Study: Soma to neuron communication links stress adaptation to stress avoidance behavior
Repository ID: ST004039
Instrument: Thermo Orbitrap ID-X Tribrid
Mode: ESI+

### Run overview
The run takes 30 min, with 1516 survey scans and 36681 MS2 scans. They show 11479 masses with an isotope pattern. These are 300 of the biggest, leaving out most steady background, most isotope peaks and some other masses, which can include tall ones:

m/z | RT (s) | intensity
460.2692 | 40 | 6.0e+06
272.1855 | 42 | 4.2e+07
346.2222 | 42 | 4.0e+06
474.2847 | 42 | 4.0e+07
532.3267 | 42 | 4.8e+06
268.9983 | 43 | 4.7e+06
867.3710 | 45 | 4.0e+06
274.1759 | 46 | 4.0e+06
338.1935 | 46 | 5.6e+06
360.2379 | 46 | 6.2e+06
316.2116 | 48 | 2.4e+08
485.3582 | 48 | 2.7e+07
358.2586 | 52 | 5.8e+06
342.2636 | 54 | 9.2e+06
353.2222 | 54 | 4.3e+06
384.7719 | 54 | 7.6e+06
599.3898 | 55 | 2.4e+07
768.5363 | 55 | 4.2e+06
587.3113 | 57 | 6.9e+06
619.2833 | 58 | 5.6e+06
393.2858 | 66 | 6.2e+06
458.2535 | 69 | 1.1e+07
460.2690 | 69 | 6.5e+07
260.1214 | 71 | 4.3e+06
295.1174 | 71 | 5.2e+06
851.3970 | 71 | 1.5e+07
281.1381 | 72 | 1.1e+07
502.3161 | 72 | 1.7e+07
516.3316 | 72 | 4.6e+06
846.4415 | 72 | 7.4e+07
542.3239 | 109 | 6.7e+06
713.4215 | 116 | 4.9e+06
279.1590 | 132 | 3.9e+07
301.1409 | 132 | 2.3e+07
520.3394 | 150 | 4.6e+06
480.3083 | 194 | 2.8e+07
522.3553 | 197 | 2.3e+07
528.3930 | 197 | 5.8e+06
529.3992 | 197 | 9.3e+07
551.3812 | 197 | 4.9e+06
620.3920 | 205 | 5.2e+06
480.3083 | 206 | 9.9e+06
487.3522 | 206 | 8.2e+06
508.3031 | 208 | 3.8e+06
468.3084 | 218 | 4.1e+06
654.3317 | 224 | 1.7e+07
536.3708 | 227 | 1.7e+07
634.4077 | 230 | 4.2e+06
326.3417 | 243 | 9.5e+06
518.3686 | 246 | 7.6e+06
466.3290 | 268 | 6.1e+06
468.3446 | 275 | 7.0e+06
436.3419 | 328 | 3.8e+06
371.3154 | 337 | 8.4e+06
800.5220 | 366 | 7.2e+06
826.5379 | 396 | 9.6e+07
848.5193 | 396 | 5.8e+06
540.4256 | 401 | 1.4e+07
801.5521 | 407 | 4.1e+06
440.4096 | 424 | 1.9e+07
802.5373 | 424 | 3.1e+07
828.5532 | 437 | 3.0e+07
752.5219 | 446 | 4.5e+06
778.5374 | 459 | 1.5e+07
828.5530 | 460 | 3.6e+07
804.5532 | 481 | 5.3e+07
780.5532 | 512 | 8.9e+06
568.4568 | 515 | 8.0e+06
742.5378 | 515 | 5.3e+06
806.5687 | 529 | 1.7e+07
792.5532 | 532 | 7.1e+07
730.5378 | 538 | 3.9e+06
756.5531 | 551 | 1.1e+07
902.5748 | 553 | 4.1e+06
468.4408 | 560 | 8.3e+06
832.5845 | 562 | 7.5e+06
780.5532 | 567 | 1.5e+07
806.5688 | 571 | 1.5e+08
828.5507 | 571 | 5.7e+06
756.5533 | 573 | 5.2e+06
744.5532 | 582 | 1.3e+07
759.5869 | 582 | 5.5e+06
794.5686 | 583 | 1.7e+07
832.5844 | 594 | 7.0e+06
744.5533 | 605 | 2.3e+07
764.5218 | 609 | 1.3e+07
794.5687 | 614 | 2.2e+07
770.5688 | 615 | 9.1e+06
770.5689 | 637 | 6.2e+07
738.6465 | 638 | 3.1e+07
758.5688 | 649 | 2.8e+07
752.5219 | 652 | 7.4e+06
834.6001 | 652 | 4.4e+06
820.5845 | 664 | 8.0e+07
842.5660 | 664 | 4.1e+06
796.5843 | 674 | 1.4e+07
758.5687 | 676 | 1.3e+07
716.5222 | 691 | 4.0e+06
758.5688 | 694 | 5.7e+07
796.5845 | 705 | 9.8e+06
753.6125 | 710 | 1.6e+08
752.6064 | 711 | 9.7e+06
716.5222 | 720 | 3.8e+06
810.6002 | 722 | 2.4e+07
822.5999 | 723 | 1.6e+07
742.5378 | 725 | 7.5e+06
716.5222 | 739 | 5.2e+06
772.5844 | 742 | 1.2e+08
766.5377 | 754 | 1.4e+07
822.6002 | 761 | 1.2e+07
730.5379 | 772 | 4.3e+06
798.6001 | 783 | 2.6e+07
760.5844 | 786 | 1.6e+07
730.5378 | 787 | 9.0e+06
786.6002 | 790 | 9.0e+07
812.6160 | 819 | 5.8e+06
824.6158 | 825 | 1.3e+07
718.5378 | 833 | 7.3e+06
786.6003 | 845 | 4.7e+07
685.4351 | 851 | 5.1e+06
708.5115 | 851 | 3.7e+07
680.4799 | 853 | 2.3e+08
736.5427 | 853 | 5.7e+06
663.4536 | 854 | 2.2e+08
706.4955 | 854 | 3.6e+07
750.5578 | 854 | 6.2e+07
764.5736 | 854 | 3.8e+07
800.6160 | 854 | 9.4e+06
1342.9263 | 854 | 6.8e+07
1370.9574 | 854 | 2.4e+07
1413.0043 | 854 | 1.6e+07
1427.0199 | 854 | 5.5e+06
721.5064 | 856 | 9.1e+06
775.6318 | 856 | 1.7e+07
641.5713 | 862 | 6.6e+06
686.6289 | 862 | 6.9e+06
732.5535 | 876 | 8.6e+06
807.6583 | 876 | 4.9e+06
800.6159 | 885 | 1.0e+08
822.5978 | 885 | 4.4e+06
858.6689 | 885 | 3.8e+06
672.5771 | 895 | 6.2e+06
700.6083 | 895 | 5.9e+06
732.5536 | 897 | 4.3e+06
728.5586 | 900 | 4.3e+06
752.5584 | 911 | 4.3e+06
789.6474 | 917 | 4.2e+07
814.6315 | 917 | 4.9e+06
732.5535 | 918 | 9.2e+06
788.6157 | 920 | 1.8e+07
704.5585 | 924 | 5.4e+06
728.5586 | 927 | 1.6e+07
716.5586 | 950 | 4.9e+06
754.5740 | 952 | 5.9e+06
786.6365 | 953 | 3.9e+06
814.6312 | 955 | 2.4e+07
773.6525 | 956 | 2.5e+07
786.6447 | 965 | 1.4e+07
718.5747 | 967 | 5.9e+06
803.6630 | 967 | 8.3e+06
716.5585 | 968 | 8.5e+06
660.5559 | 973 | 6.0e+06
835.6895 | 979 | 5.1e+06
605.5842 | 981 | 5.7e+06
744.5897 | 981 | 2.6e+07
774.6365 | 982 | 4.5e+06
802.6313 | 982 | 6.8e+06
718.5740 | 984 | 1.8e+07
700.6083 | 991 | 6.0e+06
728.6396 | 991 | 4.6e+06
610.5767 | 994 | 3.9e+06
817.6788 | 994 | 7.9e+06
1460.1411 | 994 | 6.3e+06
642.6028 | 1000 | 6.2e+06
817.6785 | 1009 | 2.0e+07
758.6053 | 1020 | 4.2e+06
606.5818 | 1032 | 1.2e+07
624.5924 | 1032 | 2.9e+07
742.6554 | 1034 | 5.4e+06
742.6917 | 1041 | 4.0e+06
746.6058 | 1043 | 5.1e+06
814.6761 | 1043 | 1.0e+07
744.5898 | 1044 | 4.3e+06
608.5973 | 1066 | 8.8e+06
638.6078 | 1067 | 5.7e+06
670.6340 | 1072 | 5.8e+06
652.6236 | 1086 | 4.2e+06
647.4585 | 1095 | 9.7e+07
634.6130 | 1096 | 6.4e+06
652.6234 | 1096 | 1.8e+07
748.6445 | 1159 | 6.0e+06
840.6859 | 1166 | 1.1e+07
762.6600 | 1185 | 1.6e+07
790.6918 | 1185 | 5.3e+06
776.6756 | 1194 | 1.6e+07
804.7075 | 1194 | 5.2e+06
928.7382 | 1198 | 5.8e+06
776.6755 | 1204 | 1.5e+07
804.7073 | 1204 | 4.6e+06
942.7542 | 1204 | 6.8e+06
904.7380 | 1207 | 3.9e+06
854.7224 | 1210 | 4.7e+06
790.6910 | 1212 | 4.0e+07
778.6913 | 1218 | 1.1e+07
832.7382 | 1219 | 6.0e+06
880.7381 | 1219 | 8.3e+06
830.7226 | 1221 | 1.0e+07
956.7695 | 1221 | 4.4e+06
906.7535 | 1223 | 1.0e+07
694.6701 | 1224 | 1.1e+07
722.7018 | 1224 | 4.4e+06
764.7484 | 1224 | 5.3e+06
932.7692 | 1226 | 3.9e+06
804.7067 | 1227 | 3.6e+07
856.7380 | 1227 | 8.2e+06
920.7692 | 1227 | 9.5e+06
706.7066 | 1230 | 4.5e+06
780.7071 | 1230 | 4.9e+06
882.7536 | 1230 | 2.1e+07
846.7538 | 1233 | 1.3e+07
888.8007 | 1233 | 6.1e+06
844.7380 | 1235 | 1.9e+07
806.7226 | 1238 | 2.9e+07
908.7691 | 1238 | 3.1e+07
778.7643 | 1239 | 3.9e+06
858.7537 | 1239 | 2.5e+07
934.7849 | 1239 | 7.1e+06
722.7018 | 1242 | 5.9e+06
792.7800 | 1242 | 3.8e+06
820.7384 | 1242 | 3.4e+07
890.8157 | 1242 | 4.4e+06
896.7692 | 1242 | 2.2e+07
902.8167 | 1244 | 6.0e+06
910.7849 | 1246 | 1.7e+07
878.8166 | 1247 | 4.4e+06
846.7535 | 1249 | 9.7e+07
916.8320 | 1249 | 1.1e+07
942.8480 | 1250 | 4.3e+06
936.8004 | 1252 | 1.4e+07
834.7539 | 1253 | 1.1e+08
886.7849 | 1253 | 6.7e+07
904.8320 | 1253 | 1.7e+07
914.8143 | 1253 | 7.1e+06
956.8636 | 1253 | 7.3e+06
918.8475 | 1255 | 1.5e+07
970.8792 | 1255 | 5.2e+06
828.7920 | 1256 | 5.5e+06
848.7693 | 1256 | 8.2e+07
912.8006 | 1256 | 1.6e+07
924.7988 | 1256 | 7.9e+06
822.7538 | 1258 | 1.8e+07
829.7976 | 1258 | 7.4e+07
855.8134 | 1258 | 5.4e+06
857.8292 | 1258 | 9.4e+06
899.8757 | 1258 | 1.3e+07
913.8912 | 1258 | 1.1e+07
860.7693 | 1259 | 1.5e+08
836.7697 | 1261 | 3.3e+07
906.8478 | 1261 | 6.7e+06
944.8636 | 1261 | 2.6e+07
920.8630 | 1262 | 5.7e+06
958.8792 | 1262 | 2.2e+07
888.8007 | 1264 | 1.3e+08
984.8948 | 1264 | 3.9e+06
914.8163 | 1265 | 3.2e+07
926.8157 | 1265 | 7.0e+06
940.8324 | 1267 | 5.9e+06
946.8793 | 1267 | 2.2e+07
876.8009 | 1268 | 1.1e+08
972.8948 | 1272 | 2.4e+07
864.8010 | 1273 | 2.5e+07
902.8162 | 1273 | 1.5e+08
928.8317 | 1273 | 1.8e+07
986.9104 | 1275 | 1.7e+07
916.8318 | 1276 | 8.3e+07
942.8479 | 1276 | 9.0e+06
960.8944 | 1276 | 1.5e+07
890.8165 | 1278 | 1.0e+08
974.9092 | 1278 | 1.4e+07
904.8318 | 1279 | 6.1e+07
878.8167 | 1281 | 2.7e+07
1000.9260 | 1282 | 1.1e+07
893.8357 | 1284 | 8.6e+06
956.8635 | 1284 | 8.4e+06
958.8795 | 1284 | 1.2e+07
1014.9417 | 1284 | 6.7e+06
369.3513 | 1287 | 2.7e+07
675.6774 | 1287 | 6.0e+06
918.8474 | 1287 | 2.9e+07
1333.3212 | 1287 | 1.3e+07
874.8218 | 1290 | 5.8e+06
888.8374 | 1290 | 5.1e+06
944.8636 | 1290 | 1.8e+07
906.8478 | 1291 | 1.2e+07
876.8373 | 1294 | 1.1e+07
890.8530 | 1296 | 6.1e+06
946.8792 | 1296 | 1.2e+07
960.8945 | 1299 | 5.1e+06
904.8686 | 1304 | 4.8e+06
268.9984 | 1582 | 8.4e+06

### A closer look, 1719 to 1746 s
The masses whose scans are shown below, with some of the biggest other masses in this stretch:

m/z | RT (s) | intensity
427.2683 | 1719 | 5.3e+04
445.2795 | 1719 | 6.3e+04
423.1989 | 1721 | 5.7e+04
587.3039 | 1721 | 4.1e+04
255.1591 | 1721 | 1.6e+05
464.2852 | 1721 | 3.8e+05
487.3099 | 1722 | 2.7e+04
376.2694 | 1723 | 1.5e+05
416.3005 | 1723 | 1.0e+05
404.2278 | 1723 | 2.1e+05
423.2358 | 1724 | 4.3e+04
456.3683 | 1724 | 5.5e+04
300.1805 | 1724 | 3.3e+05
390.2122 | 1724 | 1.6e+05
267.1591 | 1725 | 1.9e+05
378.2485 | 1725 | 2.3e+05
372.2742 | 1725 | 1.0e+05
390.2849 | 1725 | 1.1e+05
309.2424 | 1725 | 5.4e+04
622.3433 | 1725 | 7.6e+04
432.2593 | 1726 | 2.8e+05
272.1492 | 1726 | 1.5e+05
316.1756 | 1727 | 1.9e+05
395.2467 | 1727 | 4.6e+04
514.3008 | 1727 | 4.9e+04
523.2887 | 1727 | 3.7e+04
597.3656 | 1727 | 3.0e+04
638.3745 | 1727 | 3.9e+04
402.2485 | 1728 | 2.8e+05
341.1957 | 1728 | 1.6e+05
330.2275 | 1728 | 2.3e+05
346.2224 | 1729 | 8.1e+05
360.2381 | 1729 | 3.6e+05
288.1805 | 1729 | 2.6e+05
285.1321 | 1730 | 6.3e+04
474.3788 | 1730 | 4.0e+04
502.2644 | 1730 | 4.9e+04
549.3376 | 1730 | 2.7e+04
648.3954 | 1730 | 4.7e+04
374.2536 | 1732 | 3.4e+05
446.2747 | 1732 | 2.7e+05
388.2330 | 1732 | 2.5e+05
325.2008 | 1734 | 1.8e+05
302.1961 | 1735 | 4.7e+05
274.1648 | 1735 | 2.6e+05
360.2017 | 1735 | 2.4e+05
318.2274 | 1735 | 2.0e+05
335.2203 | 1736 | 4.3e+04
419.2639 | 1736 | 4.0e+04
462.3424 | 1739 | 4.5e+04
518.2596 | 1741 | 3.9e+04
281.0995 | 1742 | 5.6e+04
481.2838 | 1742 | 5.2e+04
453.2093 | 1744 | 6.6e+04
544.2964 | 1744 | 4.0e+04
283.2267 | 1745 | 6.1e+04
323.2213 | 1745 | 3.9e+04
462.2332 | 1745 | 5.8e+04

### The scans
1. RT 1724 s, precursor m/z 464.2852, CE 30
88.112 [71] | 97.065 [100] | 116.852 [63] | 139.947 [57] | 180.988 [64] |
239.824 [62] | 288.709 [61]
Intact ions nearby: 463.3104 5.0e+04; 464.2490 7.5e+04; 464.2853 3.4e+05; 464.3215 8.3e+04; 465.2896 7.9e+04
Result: Ion formula probably C22H42NO9+. A better scan would help confirm this. Some main peaks are unassigned, so the spectrum may be mixed.

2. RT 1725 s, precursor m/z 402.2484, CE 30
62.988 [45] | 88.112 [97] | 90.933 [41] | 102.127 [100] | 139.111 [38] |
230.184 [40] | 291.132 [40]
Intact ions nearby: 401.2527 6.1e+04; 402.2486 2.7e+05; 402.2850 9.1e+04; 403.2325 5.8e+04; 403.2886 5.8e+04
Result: Ion formula probably C20H36NO7+. Another ion of the same compound would help confirm this.

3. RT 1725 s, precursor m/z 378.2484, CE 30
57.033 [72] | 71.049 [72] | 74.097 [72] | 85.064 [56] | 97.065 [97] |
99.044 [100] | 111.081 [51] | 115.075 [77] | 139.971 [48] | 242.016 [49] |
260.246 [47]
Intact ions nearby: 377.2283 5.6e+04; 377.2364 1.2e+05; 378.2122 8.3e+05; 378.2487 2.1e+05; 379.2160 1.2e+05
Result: Ion formula C18H36NO7+; adduct and structure open. A better scan would help confirm this. The spectrum may be mixed.

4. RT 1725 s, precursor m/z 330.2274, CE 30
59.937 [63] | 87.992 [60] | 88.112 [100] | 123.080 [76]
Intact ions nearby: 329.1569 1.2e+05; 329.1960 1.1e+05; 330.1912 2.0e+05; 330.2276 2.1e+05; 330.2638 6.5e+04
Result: Assigned ions: 123.080 C8H11O+, 88.112 C5H14N+. Ion formula probably C17H32NO5+. The spectrum may be mixed.

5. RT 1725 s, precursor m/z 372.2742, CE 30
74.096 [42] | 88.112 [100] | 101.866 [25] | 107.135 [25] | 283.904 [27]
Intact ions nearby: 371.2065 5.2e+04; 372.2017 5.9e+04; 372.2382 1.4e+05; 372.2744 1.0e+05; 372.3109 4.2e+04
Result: Ion formula probably C20H38NO5+. The spectrum may be mixed.

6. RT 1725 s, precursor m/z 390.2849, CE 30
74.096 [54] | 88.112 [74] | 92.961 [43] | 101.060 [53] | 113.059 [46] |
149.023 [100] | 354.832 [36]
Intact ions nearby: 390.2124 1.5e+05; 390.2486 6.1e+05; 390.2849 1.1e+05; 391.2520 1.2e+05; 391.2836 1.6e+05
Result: Ion formula probably C20H40NO6+. A better scan would help confirm this. The spectrum may be mixed.

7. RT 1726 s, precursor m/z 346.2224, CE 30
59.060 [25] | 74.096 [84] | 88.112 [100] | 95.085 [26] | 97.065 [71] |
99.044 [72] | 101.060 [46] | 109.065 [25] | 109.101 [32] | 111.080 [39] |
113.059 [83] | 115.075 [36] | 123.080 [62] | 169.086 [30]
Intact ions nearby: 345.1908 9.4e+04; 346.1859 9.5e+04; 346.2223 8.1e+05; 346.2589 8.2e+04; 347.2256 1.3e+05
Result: Ion formula probably C17H32NO6+. A better scan would help confirm this.

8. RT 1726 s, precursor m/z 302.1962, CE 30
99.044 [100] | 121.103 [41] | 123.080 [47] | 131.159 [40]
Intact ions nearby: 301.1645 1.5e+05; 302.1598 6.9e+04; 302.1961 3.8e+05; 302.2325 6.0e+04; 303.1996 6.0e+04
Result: Fragment formulas: 123.080 C8H11O+, 99.044 C5H7O2+. Ion formula probably C15H28NO5+.

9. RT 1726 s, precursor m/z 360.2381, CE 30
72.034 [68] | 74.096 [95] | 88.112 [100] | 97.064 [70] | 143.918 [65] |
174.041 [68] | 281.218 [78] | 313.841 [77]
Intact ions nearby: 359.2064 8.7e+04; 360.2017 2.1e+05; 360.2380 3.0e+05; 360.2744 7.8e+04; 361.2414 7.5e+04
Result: Ion formula probably C18H34NO6+. A better scan would help confirm this. The spectrum may be mixed.

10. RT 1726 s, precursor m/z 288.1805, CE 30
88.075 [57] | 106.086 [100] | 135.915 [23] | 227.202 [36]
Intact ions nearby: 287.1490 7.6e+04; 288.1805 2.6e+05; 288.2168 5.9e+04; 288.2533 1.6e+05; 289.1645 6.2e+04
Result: Ion formula C14H26NO5+; adduct and structure open. A better scan would help confirm this.

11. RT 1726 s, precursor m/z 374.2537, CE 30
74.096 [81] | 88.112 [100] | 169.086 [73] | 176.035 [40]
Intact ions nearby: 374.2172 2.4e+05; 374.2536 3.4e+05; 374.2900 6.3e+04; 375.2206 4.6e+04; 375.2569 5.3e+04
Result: Ion formula probably C19H36NO6+. A better scan would help confirm this. The spectrum may be mixed.

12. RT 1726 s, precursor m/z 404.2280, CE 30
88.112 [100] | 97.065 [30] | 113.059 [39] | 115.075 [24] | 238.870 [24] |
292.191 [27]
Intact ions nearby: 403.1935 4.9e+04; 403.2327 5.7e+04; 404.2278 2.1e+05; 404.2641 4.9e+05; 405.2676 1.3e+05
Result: Ion formula probably C19H34NO8+. A better scan would help confirm this. The spectrum may be mixed.

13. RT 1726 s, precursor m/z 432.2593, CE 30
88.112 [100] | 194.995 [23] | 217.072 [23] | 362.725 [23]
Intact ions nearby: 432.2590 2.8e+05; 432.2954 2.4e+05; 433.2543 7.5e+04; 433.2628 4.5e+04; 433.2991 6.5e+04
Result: Ion formula probably C21H38NO8+. A better scan would help confirm this. The spectrum may be mixed.

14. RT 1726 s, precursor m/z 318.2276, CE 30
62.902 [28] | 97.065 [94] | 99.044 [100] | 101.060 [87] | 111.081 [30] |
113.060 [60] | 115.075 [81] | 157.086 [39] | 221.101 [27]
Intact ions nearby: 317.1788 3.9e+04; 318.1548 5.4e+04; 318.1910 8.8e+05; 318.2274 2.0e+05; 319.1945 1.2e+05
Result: Ion formula probably C16H32NO5+. The spectrum may be mixed.

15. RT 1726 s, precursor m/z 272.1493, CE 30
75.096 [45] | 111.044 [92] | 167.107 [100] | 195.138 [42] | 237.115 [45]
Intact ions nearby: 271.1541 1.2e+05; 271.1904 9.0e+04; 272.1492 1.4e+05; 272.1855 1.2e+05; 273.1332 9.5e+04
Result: C13H22NO5+; most likely C13H18O5 as [M+NH4]+. No structure assigned. A better scan would help confirm this.

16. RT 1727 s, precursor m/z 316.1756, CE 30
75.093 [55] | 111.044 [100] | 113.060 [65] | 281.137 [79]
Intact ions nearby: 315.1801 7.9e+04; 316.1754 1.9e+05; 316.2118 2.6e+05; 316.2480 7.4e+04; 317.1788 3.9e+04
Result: Ion formula probably C15H26NO6+. A better scan would help confirm this. The spectrum may be mixed.

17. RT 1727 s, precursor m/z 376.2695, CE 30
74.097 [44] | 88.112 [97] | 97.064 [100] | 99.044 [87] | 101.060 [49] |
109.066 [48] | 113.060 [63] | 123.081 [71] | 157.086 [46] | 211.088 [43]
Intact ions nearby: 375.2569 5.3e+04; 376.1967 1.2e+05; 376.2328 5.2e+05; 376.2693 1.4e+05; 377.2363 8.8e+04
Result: Ion formula probably C19H38NO6+. A better scan would help confirm this. The spectrum may be mixed.

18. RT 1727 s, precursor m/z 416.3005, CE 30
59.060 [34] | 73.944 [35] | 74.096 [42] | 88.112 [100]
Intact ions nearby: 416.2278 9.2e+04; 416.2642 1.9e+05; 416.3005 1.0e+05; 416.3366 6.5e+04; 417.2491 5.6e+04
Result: Ion formula probably C22H42NO6+. A better scan would help confirm this. The spectrum may be mixed.

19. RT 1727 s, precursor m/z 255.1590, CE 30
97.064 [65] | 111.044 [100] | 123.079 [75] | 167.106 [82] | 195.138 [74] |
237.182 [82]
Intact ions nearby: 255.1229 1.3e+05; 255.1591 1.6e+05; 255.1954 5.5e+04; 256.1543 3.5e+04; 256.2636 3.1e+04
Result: Fragment formulas: 167.106 C10H15O2+, 111.044 C6H7O2+. Ion formula probably C14H23O4+. The spectrum may be mixed.

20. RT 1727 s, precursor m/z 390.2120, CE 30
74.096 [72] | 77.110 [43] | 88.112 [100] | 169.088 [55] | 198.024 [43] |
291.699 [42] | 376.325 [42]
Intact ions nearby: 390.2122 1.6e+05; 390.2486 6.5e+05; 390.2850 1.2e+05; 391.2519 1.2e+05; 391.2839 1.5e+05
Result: Ion formula probably C18H32NO8+. A better scan would help confirm this. The spectrum may be mixed.

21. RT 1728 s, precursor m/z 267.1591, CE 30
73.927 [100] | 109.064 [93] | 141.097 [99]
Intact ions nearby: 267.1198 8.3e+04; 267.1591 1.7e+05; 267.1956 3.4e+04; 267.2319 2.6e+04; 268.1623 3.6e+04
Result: Ion formula C15H23O4+; adduct and structure open. A better scan would help confirm this.

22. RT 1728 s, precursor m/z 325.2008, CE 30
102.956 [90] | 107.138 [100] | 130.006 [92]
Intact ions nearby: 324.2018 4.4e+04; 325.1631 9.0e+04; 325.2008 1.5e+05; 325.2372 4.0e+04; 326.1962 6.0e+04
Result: Ion formula C18H29O5+; adduct and structure open. A better scan would help confirm this. The spectrum may be mixed.

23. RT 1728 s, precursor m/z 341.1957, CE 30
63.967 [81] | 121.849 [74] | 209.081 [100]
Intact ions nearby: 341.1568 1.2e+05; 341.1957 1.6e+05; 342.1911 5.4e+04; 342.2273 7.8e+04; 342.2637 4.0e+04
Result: Ion formula probably C18H29O6+. A better scan would help confirm this. The spectrum may be mixed.

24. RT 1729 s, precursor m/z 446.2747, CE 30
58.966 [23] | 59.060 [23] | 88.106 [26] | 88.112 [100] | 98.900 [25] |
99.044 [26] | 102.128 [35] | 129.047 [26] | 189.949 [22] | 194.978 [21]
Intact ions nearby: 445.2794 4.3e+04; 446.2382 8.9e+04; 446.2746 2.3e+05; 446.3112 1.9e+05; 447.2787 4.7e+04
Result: Ion formula probably C22H40NO8+. A better scan would help confirm this. Some main peaks are unassigned, so the spectrum may be mixed. The spectrum may be mixed.

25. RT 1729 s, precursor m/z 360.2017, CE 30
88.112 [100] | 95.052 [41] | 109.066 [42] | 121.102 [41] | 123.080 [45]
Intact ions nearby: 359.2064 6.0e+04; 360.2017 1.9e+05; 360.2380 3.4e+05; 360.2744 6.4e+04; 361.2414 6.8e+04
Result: Ion formula probably C17H30NO7+. A better scan would help confirm this. The spectrum may be mixed.

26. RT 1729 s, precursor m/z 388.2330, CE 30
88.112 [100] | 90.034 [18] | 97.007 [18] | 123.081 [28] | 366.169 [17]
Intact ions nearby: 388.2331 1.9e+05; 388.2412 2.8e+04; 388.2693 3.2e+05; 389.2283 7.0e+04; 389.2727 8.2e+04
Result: Ion formula probably C19H34NO7+. A better scan would help confirm this. The spectrum may be mixed.

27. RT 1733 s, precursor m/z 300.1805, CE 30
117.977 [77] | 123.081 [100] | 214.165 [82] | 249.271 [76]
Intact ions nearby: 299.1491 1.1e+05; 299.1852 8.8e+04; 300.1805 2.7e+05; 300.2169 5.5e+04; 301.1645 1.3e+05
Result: Ion formula C15H26NO5+; adduct and structure open.

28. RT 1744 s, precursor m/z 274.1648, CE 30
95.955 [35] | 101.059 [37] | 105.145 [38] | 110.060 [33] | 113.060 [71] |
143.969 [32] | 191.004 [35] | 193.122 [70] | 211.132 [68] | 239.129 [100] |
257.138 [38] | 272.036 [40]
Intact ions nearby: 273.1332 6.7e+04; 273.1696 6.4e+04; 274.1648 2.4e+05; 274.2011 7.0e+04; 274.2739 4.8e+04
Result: Ion formula probably C13H24NO5+. A better scan would help confirm this.

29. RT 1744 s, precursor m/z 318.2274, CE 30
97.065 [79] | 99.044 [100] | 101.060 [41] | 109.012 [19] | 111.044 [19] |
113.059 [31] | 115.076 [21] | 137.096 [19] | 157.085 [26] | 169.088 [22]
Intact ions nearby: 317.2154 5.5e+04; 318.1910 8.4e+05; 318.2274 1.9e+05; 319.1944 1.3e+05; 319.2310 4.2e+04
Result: Assigned product ions: 99.044 C5H7O2+, 97.065 C6H9O+. Ion formula probably C16H32NO5+. The spectrum may be mixed.

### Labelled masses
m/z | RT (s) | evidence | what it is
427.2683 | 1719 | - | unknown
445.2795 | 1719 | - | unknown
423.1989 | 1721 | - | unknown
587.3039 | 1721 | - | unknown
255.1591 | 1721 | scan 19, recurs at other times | tentatively C14H23O4+ (the spectrum may be mixed) (perhaps background, or a peak's tail)
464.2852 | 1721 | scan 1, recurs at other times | tentatively C22H42NO9+ (the spectrum may be mixed) (perhaps background, or a peak's tail)
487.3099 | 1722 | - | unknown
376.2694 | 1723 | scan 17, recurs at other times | tentatively C19H38NO6+ (the spectrum may be mixed) (perhaps background, or a peak's tail)
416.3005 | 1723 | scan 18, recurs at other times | tentatively C22H42NO6+ (the spectrum may be mixed) (perhaps background, or a peak's tail)
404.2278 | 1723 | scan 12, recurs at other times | tentatively C19H34NO8+ (the spectrum may be mixed) (perhaps background, or a peak's tail)
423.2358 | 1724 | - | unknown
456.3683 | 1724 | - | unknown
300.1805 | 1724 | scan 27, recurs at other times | C15H26NO5+ (perhaps background, or a peak's tail)
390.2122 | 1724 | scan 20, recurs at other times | tentatively C18H32NO8+ (the spectrum may be mixed) (perhaps background, or a peak's tail)
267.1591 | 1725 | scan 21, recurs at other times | probably C15H23O4+ (perhaps background, or a peak's tail)
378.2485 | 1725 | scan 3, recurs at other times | probably C18H36NO7+ (the spectrum may be mixed) (perhaps background, or a peak's tail)
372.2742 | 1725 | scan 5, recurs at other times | tentatively C20H38NO5+ (the spectrum may be mixed) (perhaps background, or a peak's tail)
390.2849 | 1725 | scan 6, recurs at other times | tentatively C20H40NO6+ (the spectrum may be mixed) (perhaps background, or a peak's tail)
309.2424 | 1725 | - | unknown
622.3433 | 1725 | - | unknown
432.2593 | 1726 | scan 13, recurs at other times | tentatively C21H38NO8+ (the spectrum may be mixed) (perhaps background, or a peak's tail)
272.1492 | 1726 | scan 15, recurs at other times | probably C13H18O5 [M+NH4]+ (perhaps background, or a peak's tail)
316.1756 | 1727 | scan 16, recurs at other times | tentatively C15H26NO6+ (the spectrum may be mixed) (perhaps background, or a peak's tail)
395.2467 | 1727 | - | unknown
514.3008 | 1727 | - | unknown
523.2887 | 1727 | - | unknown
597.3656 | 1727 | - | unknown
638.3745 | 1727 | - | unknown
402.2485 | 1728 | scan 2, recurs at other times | tentatively C20H36NO7+ (perhaps background, or a peak's tail)
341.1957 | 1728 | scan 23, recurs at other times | tentatively C18H29O6+ (the spectrum may be mixed) (perhaps background, or a peak's tail)
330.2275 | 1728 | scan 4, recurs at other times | tentatively C17H32NO5+ (the spectrum may be mixed) (perhaps background, or a peak's tail)
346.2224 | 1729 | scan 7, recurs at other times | tentatively C17H32NO6+ (perhaps background, or a peak's tail)
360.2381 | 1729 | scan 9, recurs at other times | tentatively C18H34NO6+ (the spectrum may be mixed) (perhaps background, or a peak's tail)
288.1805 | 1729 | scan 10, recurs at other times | probably C14H26NO5+ (perhaps background, or a peak's tail)
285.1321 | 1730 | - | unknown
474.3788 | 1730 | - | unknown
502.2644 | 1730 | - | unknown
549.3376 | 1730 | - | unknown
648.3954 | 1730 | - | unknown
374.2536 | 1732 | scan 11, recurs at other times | tentatively C19H36NO6+ (the spectrum may be mixed) (perhaps background, or a peak's tail)
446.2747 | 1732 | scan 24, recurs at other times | tentatively C22H40NO8+ (the spectrum may be mixed) (perhaps background, or a peak's tail)
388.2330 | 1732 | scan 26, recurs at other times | tentatively C19H34NO7+ (the spectrum may be mixed) (perhaps background, or a peak's tail)
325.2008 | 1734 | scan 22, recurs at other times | probably C18H29O5+ (the spectrum may be mixed) (perhaps background, or a peak's tail)
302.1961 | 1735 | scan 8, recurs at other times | tentatively C15H28NO5+ (perhaps background, or a peak's tail)
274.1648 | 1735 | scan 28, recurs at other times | tentatively C13H24NO5+ (perhaps background, or a peak's tail)
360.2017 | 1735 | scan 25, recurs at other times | tentatively C17H30NO7+ (the spectrum may be mixed) (perhaps background, or a peak's tail)
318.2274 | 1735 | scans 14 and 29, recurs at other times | tentatively C16H32NO5+ (the spectrum may be mixed) (perhaps background, or a peak's tail)
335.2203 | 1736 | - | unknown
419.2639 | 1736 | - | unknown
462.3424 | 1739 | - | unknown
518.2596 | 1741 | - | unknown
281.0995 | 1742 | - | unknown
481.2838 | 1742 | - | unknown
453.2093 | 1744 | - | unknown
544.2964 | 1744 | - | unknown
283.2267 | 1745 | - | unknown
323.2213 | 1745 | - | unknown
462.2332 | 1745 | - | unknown